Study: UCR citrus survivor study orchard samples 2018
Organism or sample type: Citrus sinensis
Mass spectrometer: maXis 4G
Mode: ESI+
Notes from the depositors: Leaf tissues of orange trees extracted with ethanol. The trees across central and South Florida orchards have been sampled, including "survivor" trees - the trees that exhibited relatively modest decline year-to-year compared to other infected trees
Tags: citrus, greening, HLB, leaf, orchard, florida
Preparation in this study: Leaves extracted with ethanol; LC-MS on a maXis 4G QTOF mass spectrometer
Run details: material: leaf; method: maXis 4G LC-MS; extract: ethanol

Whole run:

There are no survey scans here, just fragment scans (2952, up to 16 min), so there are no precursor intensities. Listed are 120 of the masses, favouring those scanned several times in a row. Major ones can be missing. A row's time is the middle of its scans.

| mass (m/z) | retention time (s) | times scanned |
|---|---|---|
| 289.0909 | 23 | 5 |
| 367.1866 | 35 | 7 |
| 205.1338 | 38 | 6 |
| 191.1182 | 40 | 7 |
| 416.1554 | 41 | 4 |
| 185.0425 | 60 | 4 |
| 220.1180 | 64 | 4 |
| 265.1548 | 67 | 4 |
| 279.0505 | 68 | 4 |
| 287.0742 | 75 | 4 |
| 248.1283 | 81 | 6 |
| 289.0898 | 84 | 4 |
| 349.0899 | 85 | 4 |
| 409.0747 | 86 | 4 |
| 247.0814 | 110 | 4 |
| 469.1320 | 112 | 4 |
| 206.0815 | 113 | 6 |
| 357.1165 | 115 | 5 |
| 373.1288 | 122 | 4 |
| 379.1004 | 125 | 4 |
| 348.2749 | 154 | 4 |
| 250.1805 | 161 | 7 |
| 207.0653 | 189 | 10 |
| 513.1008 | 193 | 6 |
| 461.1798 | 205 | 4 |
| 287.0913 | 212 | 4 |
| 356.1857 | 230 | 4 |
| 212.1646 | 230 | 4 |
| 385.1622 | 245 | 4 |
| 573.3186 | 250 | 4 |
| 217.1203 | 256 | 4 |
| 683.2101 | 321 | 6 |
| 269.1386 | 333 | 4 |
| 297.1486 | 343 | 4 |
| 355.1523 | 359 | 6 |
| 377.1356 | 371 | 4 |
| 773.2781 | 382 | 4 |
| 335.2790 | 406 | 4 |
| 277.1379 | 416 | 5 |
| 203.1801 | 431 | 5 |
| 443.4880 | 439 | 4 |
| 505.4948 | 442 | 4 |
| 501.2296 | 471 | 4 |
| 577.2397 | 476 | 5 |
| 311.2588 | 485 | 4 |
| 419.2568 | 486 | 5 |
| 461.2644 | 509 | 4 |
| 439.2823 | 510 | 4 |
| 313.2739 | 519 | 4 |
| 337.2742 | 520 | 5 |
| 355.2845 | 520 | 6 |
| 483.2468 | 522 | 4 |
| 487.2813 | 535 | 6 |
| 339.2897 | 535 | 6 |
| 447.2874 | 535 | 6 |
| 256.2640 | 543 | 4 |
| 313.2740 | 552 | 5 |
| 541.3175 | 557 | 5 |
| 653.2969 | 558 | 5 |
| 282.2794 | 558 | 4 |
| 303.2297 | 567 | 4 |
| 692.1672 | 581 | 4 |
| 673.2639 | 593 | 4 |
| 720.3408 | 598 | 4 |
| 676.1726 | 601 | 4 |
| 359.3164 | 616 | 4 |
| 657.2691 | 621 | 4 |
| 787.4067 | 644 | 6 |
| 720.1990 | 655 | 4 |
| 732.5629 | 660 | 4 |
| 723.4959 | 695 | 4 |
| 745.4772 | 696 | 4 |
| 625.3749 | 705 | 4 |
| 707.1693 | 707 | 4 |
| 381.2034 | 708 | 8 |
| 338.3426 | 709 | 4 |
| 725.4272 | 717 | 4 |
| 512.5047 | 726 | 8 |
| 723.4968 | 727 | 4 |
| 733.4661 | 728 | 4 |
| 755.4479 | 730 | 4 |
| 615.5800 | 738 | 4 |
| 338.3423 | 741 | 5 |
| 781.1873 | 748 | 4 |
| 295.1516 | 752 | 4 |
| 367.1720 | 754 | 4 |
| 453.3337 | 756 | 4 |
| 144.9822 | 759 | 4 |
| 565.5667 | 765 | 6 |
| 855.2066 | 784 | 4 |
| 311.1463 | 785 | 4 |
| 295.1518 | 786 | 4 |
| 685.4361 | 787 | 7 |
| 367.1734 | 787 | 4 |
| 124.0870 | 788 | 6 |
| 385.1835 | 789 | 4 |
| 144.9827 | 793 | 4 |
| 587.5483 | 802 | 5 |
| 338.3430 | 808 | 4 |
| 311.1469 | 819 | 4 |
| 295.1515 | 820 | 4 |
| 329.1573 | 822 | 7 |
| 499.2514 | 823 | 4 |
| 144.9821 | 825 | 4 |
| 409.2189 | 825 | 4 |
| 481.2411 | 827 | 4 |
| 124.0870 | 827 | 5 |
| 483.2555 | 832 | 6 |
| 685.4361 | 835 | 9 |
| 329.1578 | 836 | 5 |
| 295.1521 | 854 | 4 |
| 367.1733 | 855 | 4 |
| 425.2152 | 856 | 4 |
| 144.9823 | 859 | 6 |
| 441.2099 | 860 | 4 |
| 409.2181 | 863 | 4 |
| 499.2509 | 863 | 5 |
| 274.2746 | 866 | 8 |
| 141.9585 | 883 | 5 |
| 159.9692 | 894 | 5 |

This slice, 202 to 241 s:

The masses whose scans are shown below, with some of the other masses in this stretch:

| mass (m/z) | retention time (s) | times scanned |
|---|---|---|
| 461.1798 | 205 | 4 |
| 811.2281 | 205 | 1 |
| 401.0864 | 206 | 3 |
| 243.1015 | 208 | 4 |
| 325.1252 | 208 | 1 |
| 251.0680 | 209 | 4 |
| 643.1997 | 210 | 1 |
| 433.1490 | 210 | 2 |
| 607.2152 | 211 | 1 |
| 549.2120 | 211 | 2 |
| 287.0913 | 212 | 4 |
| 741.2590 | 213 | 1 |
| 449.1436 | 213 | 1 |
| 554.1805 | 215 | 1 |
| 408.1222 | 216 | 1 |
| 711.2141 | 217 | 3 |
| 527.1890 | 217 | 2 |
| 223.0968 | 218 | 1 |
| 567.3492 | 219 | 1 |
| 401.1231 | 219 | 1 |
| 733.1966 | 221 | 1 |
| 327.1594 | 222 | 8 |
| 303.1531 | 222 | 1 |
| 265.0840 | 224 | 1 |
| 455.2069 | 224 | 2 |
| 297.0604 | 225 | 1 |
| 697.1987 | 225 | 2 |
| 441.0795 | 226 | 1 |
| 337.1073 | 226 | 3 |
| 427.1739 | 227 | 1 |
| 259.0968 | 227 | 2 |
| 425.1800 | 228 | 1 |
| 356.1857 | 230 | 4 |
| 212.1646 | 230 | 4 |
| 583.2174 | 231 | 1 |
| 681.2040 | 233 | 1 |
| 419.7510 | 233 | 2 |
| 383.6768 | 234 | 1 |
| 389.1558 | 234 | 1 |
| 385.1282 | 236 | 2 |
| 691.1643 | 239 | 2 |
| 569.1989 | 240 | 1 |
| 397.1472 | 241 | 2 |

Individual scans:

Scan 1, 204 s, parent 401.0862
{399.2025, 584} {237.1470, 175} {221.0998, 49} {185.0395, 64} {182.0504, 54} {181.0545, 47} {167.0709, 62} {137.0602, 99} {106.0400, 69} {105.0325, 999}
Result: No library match. Formula: undetermined. Low-mass fragments fit 167.0709 C9H11O3+, 137.0602 C8H9O2+, 106.0400 C5H4N3+.

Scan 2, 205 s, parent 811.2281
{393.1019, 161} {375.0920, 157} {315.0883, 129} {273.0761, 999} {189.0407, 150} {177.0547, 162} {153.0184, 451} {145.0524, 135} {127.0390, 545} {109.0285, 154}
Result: Ion C36H43O21+, likely [M+H]+ of C36H42O21; structure open. Class: Flavonoids.
Annotated peaks: 109.0285 = C6H5O2+; 127.0390 = C6H7O3+; 153.0184 = C7H5O4+; 177.0547 = C10H9O3+; 273.0761 = C15H13O5+; 375.0920 = C15H19O11+; 393.1019 = C15H21O12+

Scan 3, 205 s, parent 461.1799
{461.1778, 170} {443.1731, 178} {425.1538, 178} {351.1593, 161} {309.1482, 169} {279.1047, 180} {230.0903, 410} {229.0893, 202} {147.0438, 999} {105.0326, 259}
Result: Tentative composition C23H24F3N4O3+.
Annotated peaks: 105.0326 = C7H5O+; 147.0438 = C9H7O2+; 230.0903 = C10H11F3N3+; 309.1482 = C20H21O3+ (C3H3F3N4 lost); 425.1538 = C23H21F2N3O3+•; 461.1778 = precursor

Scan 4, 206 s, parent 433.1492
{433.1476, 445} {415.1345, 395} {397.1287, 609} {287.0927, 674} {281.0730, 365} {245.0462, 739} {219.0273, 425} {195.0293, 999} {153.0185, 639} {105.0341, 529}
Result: Ion formula C22H25O9+; adduct and structure open.

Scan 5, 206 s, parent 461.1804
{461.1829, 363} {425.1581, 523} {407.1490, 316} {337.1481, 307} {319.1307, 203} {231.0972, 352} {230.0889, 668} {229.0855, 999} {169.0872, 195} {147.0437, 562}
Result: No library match. Formula: undetermined. Losses from the precursor: 2 H2O to 425.1581, 3 H2O to 407.1490.

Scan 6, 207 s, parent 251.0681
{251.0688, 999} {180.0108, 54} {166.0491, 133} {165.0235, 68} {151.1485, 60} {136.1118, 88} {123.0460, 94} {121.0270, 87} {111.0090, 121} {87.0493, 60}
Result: Tentative composition C14H12NaO3+. Possibly formed in the source.

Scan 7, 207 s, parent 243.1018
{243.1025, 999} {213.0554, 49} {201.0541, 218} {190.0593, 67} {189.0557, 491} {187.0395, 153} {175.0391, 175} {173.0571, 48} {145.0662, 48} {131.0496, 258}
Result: Ion formula C15H15O3+; adduct and structure open. Class: Coumarins and derivatives. A better scan would help confirm this.
Annotated peaks: 131.0496 = C9H7O+ (C6H8O2 lost); 175.0391 = C10H7O3+ (C5H8 lost); 187.0395 = C11H7O3+ (C4H8 lost); 201.0541 = C12H9O3+ (C3H6 lost); 213.0554 = C13H9O3+ (C2H6 lost); 243.1025 = precursor

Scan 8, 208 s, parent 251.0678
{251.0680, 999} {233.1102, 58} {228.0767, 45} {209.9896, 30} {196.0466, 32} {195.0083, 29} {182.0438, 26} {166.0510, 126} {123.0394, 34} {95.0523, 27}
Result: Tentative composition C14H12NaO3+. Possibly formed in the source.

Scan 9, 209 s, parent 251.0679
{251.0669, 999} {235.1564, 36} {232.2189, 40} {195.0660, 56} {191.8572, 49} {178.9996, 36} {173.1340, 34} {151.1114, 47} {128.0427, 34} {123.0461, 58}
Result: Tentative composition C14H12NaO3+. Possibly formed in the source.

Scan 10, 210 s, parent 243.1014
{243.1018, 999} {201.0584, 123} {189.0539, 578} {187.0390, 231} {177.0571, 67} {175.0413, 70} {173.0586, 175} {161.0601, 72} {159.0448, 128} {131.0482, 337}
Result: Ion formula C15H15O3+; adduct and structure open. Class: Coumarins and derivatives. A better scan would help confirm this.
Annotated peaks: 131.0482 = C9H7O+ (C6H8O2 lost); 159.0448 = C10H7O2+ (C5H8O lost); 161.0601 = C10H9O2+ (C5H6O lost); 173.0586 = C11H9O2+ (C4H6O lost); 187.0390 = C11H7O3+ (C4H8 lost); 189.0539 = C11H9O3+ (C4H6 lost); 243.1018 = precursor

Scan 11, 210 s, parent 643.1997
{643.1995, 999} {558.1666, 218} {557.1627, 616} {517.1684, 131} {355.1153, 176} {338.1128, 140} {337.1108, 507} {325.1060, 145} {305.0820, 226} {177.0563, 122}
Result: [M+Na]+ of C30H36O14; a weak lead is COc1cc(C2Oc3c(OC)cc(C=CC(=O)OCC4OC(OC(C)(C)C(=O)O)C(O)C(O)C4O)cc3C2CO)ccc1O or something close to it.
Annotated peaks: 305.0820 = C19H13O4+; 325.1060 = C19H17O5+; 337.1108 = C11H22NaO10+; 355.1153 = C18H20NaO6+; 643.1995 = precursor

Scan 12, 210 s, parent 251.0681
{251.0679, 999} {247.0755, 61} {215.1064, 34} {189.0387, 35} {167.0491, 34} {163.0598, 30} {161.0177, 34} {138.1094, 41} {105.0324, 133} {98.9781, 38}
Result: Tentative composition C14H12NaO3+. Possibly formed in the source.

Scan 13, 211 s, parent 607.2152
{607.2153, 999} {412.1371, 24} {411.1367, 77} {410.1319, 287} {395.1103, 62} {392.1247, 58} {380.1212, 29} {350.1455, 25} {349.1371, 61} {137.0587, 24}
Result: Ion C31H36NaO11+, likely [M+Na]+ of C31H36O11; structure open. Class: Furanoid lignans.
Chance of each structure for C31H36O11 [M+Na]+: 14% buddlenol B, COc1cc(C(O)C(CO)Oc2c(OC)cc(C3Oc4c(OC)cc(C=CCO)cc4C3CO)cc2OC)ccc1O; 12% Hedyotol C, COc1cc(C(O)C(CO)Oc2c(OC)cc(C3OCC4C(c5ccc(O)c(OC)c5)OCC34)cc2OC)ccc1O; 9% Ficusesquilignan A, COc1cc(C(O)C(CO)Oc2ccc(C3OCC4C(c5cc(OC)c(O)c(OC)c5)OCC34)cc2OC)ccc1O; 6% COc1cc(C(O)C(CO)Oc2c(OC)cc(C3OC(c4ccc(O)c(OC)c4)C4COCC34)cc2OC)ccc1O; 6% COc1cc(C(O)C(OC)Oc2c(OC)cc(C3OCC4C(c5ccc(O)c(OC)c5)OCC34)cc2OC)ccc1O; 53% none of these
Annotated peaks: 137.0587 = C8H9O2+; 380.1212 = C20H21NaO6+•; 392.1247 = C23H20O6+•; 410.1319 = C21H23NaO7+•

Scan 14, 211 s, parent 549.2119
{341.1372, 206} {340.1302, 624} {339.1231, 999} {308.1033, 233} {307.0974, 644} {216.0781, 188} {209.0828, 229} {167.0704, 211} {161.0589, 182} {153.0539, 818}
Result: Tentative composition C31H33O9+.
Annotated peaks: 153.0539 = C8H9O3+; 161.0589 = C10H9O2+; 167.0704 = C9H11O3+; 216.0781 = C13H12O3+•; 307.0974 = C19H15O4+; 339.1231 = C20H19O5+; 340.1302 = C20H20O5+•; 341.1372 = C20H21O5+

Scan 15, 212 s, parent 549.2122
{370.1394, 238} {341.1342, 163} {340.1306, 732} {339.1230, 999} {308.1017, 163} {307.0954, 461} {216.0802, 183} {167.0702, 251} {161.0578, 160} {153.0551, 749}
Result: Tentative composition C31H33O9+.
Annotated peaks: 153.0551 = C8H9O3+; 167.0702 = C9H11O3+; 307.0954 = C19H15O4+; 339.1230 = C20H19O5+; 340.1306 = C20H20O5+•; 370.1394 = C21H22O6+•

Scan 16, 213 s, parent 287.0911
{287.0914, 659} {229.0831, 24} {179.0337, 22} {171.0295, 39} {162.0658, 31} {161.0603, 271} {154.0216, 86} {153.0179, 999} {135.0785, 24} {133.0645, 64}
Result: isosakuranetin, C16H14O5, [M+H]+, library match (level 2). SMILES COc1ccc(C2CC(=O)c3c(O)cc(O)cc3O2)cc1.
Annotated peaks: 133.0645 = C9H9O+ (C7H6O4 lost); 153.0179 = C7H5O4+ (C9H10O lost); 161.0603 = C10H9O2+ (C6H6O3 lost); 171.0295 = C7H7O5+ (C9H8 lost); 179.0337 = C9H7O4+ (piece *C1CC(=O)c2c(O)cc(O)cc2O1); 287.0914 = precursor

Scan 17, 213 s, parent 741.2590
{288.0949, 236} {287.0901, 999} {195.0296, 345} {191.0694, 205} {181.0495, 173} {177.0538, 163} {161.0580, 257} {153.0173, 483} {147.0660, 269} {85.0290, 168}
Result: Ion C34H45O18+, likely [M+H]+ of C34H44O18; structure open.
Annotated peaks: 85.0290 = C4H5O2+; 147.0660 = C6H11O4+; 153.0173 = C7H5O4+; 177.0538 = C10H9O3+; 181.0495 = C9H9O4+; 191.0694 = C11H11O3+; 287.0901 = C16H15O5+

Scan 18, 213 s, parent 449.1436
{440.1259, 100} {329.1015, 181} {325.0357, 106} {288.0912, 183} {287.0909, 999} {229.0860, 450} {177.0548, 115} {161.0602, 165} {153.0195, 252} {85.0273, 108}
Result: [M+H]+ of C22H24O10; a weak lead is Isosakuranin, COc1ccc(C2CC(=O)c3c(O)cc(OC4OC(CO)C(O)C(O)C4O)cc3O2)cc1 or something close to it. Class: Flavonoids.
Chance of each structure for C22H24O10 [M+H]+: 19% Isosakuranin, COc1ccc(C2CC(=O)c3c(O)cc(OC4OC(CO)C(O)C(O)C4O)cc3O2)cc1; 3% COc1ccc(C2CC(=O)c3c(cc(O)cc3OC3OC(CO)C(O)C(O)C3O)O2)cc1; 78% none of these
Annotated peaks: 85.0273 = C4H5O2+; 161.0602 = C10H9O2+; 177.0548 = C10H9O3+; 229.0860 = C14H13O3+; 287.0909 = C16H15O5+ (C6H10O5 lost); 329.1015 = C18H17O6+ (C4H8O4 lost)

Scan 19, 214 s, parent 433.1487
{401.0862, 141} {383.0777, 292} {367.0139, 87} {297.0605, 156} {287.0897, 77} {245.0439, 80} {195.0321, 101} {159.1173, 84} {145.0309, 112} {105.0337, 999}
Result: Tentative composition C22H25O9+.
Annotated peaks: 105.0337 = C7H5O+; 159.1173 = C12H15+; 245.0439 = C13H9O5+ (C9H16O4 lost); 287.0897 = C16H15O5+ (C6H10O4 lost); 297.0605 = C13H13O8+ (C9H12O lost)

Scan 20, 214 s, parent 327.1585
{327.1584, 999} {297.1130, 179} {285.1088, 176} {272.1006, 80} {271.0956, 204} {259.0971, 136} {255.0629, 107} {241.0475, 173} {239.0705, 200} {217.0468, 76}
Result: Ion formula C20H23O4+; adduct and structure open. A better scan would help confirm this.

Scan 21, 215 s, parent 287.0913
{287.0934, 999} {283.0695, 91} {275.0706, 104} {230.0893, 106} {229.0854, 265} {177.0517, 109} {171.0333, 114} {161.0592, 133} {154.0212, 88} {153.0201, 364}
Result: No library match. Formula: undetermined.

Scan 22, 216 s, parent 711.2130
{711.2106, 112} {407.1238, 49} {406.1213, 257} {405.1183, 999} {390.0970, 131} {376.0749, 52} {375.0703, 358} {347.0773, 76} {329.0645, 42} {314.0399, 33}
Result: Ion C32H39O18+, likely [M+H]+ of C32H38O18; structure open.
Annotated peaks: 329.0645 = C17H13O7+; 347.0773 = C17H15O8+; 375.0703 = C18H15O9+; 405.1183 = C20H21O9+; 711.2106 = precursor

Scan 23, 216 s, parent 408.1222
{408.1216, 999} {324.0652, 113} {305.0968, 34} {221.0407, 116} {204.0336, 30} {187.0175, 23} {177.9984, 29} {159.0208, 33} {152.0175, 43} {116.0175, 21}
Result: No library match. Formula: undetermined.

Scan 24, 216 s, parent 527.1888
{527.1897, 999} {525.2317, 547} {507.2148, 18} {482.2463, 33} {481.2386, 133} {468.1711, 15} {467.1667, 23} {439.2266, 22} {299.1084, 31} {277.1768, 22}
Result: Tentative composition C26H32NaO10+.

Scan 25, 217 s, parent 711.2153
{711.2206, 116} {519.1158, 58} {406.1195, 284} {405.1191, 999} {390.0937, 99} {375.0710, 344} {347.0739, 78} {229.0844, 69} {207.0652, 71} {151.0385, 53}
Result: Ion C32H39O18+, likely [M+H]+ of C32H38O18; structure open.
Annotated peaks: 151.0385 = C8H7O3+; 207.0652 = C11H11O4+; 375.0710 = C18H15O9+; 405.1191 = C20H21O9+; 711.2206 = precursor

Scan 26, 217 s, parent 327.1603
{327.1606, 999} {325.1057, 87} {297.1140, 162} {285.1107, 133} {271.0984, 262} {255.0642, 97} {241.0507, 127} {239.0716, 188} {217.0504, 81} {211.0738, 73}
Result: Ion formula C20H23O4+; adduct and structure open. A better scan would help confirm this.

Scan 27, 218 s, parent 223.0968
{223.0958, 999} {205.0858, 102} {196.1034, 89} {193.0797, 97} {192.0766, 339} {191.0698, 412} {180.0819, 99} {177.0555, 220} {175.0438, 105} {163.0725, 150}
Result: Ion formula C12H15O4+; adduct and structure open.

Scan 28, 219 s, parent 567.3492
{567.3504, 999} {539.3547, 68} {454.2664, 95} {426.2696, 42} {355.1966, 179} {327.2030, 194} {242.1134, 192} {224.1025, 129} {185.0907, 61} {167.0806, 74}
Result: Ion C27H47N6O7+, likely [M+H]+ of C27H46N6O7; structure open.
Chance of each structure for C27H46N6O7 [M+H]+: 9% Cyclo(glycylleucylvalylleucylprolylseryl), CC(C)CC1N=C(O)C(C(C)C)N=C(O)C(CC(C)C)N=C(O)CN=C(O)C(CO)N=C(O)C2CCCN2C1=O; 6% CCC(C)C1NC(=O)CNC(=O)C(CO)NC(=O)C2CCCN2C(=O)C(C(C)CC)NC(=O)C(C(C)C)NC1=O (in silico); 85% none of these
Annotated peaks: 167.0806 = C8H11N2O2+; 185.0907 = C6H11N5O2+•; 224.1025 = C10H14N3O3+; 242.1134 = C10H16N3O4+; 327.2030 = C15H27N4O4+; 355.1966 = C16H27N4O5+; 426.2696 = C20H36N5O5+ (C7H11NO2 lost); 454.2664 = C21H36N5O6+ (C6H11NO lost); 539.3547 = C26H47N6O6+ (CO lost); 567.3504 = precursor

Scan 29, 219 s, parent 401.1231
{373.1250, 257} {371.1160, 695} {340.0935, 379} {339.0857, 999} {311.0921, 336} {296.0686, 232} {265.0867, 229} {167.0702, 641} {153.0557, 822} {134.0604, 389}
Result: Tentative composition C21H21O8+.

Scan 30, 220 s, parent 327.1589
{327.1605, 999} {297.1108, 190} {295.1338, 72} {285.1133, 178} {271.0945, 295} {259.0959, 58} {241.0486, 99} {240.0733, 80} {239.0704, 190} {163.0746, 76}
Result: Ion C20H23O4+, likely [M+H]+ of C20H22O4; structure open.

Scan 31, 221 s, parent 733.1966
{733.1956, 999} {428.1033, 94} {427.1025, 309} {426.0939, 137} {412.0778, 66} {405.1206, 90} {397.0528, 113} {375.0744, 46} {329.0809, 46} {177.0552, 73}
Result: Comes out with scan 22, and together they fit one molecule, C32H38O18, as [M+H]+ there and [M+Na]+ here. That would make the ion C32H38NaO18+.
Annotated peaks: 177.0552 = C10H9O3+; 329.0809 = C21H13O4+; 375.0744 = C9H20NaO14+; 397.0528 = C18H14NaO9+; 426.0939 = C22H18O9+•; 427.1025 = C22H19O9+; 733.1956 = precursor

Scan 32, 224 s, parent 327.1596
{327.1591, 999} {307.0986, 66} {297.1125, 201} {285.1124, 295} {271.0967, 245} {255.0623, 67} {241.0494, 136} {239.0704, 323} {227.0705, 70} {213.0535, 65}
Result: Ion formula C20H23O4+; adduct and structure open.
Annotated peaks: 213.0535 = C13H9O3+ (C7H14O lost); 227.0705 = C14H11O3+ (C6H12O lost); 239.0704 = C15H11O3+ (C5H12O lost); 241.0494 = C14H9O4+ (C6H14 lost); 271.0967 = C16H15O4+ (C4H8 lost); 285.1124 = C17H17O4+ (C3H6 lost); 297.1125 = C18H17O4+ (C2H6 lost); 327.1591 = precursor

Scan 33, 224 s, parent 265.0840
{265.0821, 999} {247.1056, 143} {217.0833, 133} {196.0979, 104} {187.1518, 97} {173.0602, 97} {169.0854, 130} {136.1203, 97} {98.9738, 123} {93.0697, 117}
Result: Tentative composition C15H14NaO3+. This ion alone may not settle the call.

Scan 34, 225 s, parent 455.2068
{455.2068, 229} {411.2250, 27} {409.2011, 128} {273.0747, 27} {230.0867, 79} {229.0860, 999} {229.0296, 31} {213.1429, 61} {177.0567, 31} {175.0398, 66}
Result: Tentative composition C26H31O7+.
Annotated peaks: 175.0398 = C10H7O3+; 229.0860 = C14H13O3+; 409.2011 = C25H29O5+ (CH2O2 lost); 455.2068 = precursor

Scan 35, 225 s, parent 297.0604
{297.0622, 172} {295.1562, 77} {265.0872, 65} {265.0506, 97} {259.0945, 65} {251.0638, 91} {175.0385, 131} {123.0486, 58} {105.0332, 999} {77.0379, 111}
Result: Tentative composition C13H13O8+.
Annotated peaks: 77.0379 = C6H5+; 105.0332 = C7H5O+ (C6H8O7 lost); 175.0385 = C10H7O3+ (C3H6O5 lost); 297.0622 = precursor

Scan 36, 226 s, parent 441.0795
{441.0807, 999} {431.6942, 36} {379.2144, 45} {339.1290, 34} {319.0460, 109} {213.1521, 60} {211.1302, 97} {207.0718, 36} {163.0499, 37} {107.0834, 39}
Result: Tentative composition C20H18NaO10+. A better scan would help confirm this.

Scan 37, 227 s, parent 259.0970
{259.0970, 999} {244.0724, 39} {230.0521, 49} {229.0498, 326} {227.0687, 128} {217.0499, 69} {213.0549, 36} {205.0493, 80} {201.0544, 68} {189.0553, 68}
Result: Ion C15H15O4+, likely [M+H]+ of C15H14O4; structure open. Class: Coumarins and derivatives.
Chance of each structure for C15H14O4 [M+H]+: 24% Xanthoxyletin, COc1c2c(cc3oc(=O)ccc13)OC(C)(C)C=C2; 7% 5-Methoxyseselin, COc1cc2c(c3oc(=O)ccc13)C=CC(C)(C)O2; 69% none of these
Annotated peaks: 189.0553 = C11H9O3+ (C4H6O lost); 201.0544 = C12H9O3+ (C3H6O lost); 205.0493 = C11H9O4+ (C4H6 lost); 213.0549 = C13H9O3+ (C2H6O lost); 217.0499 = C12H9O4+ (C3H6 lost); 229.0498 = C13H9O4+ (C2H6 lost); 244.0724 = C14H12O4+•; 259.0970 = precursor

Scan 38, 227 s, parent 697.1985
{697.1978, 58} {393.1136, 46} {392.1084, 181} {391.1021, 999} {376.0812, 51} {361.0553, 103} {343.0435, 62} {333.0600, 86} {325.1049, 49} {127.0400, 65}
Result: Ion C31H37O18+, likely [M+H]+ of C31H36O18; structure open.
Chance of each structure for C31H36O18 [M+H]+: 26% COc1cc(-c2oc3c(OC)c(O)c(OC)c(OC)c3c(=O)c2OC2OC(COC(=O)CC(C)(O)CC(=O)O)C(O)C(O)C2O)ccc1O; 74% none of these
Annotated peaks: 333.0600 = C16H13O8+; 343.0435 = C17H11O8+; 361.0553 = C17H13O9+; 391.1021 = C19H19O9+; 697.1978 = precursor

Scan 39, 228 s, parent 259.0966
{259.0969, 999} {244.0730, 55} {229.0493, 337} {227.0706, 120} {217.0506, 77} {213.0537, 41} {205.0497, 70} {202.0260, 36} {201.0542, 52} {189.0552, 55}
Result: Ion formula C15H15O4+; adduct and structure open. Class: Coumarins and derivatives.
Annotated peaks: 189.0552 = C11H9O3+ (C4H6O lost); 201.0542 = C12H9O3+ (C3H6O lost); 202.0260 = C11H6O4+•; 205.0497 = C11H9O4+ (C4H6 lost); 213.0537 = C13H9O3+ (C2H6O lost); 227.0706 = C14H11O3+ (CH4O lost); 229.0493 = C13H9O4+ (C2H6 lost); 244.0730 = C14H12O4+•; 259.0969 = precursor

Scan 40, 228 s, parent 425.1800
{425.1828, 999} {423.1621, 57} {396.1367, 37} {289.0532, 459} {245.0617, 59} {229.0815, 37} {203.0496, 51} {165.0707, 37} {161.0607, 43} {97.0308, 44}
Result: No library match. Formula: undetermined.

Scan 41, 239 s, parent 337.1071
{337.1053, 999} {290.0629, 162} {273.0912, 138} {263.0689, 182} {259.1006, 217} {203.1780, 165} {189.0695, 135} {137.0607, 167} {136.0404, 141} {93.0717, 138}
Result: Tentative composition C20H17O5+. A better scan would help confirm this.

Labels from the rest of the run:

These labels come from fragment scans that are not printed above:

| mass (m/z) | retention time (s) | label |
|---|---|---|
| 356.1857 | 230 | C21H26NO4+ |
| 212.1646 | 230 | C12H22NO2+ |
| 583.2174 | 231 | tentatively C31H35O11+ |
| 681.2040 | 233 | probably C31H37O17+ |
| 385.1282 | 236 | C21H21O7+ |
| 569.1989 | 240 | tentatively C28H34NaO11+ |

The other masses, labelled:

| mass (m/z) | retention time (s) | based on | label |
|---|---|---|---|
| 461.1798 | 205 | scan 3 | tentatively C23H24F3N4O3+ |
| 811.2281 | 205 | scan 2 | probably C36H42O21 [M+H]+ |
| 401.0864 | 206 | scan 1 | not assigned |
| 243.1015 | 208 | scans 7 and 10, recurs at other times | probably C15H15O3+ (perhaps background, or a peak's tail) |
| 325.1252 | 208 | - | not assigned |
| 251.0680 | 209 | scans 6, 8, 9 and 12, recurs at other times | tentatively C14H12NaO3+ (perhaps background, or a peak's tail) |
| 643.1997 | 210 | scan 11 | tentatively COc1cc(C2Oc3c(OC)cc(C=CC(=O)OCC4OC(OC(C)(C)C(=O)O)C(O)C(O)C4O)cc3C2CO)ccc1O or an isomer, C30H36O14 [M+Na]+ |
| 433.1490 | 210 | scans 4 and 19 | probably C22H25O9+ |
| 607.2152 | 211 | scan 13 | probably C31H36O11 [M+Na]+ |
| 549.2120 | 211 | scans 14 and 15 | tentatively C31H33O9+ |
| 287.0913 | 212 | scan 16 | putatively isosakuranetin, C16H14O5 [M+H]+ |
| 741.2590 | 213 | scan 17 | probably C34H44O18 [M+H]+ |
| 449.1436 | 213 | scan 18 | tentatively Isosakuranin or an isomer, C22H24O10 [M+H]+ |
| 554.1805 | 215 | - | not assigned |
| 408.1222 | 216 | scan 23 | not assigned |
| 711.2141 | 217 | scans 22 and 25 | probably C32H38O18 [M+H]+ |
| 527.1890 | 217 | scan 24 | tentatively C26H32NaO10+ |
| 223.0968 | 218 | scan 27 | probably C12H15O4+ |
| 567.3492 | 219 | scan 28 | probably C27H46N6O7 [M+H]+ |
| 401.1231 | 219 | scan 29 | tentatively C21H21O8+ |
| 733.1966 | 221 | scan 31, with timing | probably [M+Na]+ of the molecule that gives 711.2141 (C32H38O18) |
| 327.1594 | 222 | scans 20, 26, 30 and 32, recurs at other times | probably C20H22O4 [M+H]+ (perhaps background, or a peak's tail) |
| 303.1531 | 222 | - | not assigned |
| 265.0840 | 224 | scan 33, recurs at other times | tentatively C15H14NaO3+ (perhaps background, or a peak's tail) |
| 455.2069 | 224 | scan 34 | tentatively C26H31O7+ |
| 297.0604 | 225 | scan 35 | tentatively C13H13O8+ |
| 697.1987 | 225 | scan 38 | probably C31H36O18 [M+H]+ |
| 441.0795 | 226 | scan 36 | tentatively C20H18NaO10+ |
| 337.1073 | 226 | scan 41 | tentatively C20H17O5+ |
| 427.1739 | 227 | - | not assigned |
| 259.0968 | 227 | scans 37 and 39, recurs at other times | probably C15H14O4 [M+H]+ (perhaps background, or a peak's tail) |
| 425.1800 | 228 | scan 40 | not assigned |
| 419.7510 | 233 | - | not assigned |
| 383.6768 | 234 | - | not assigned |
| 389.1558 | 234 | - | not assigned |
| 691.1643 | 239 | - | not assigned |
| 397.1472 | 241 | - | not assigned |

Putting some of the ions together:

- At 217 s, 2 masses probably come from one molecule, C32H38O18: 711.2141 [M+H]+ and 733.1966 [M+Na]+.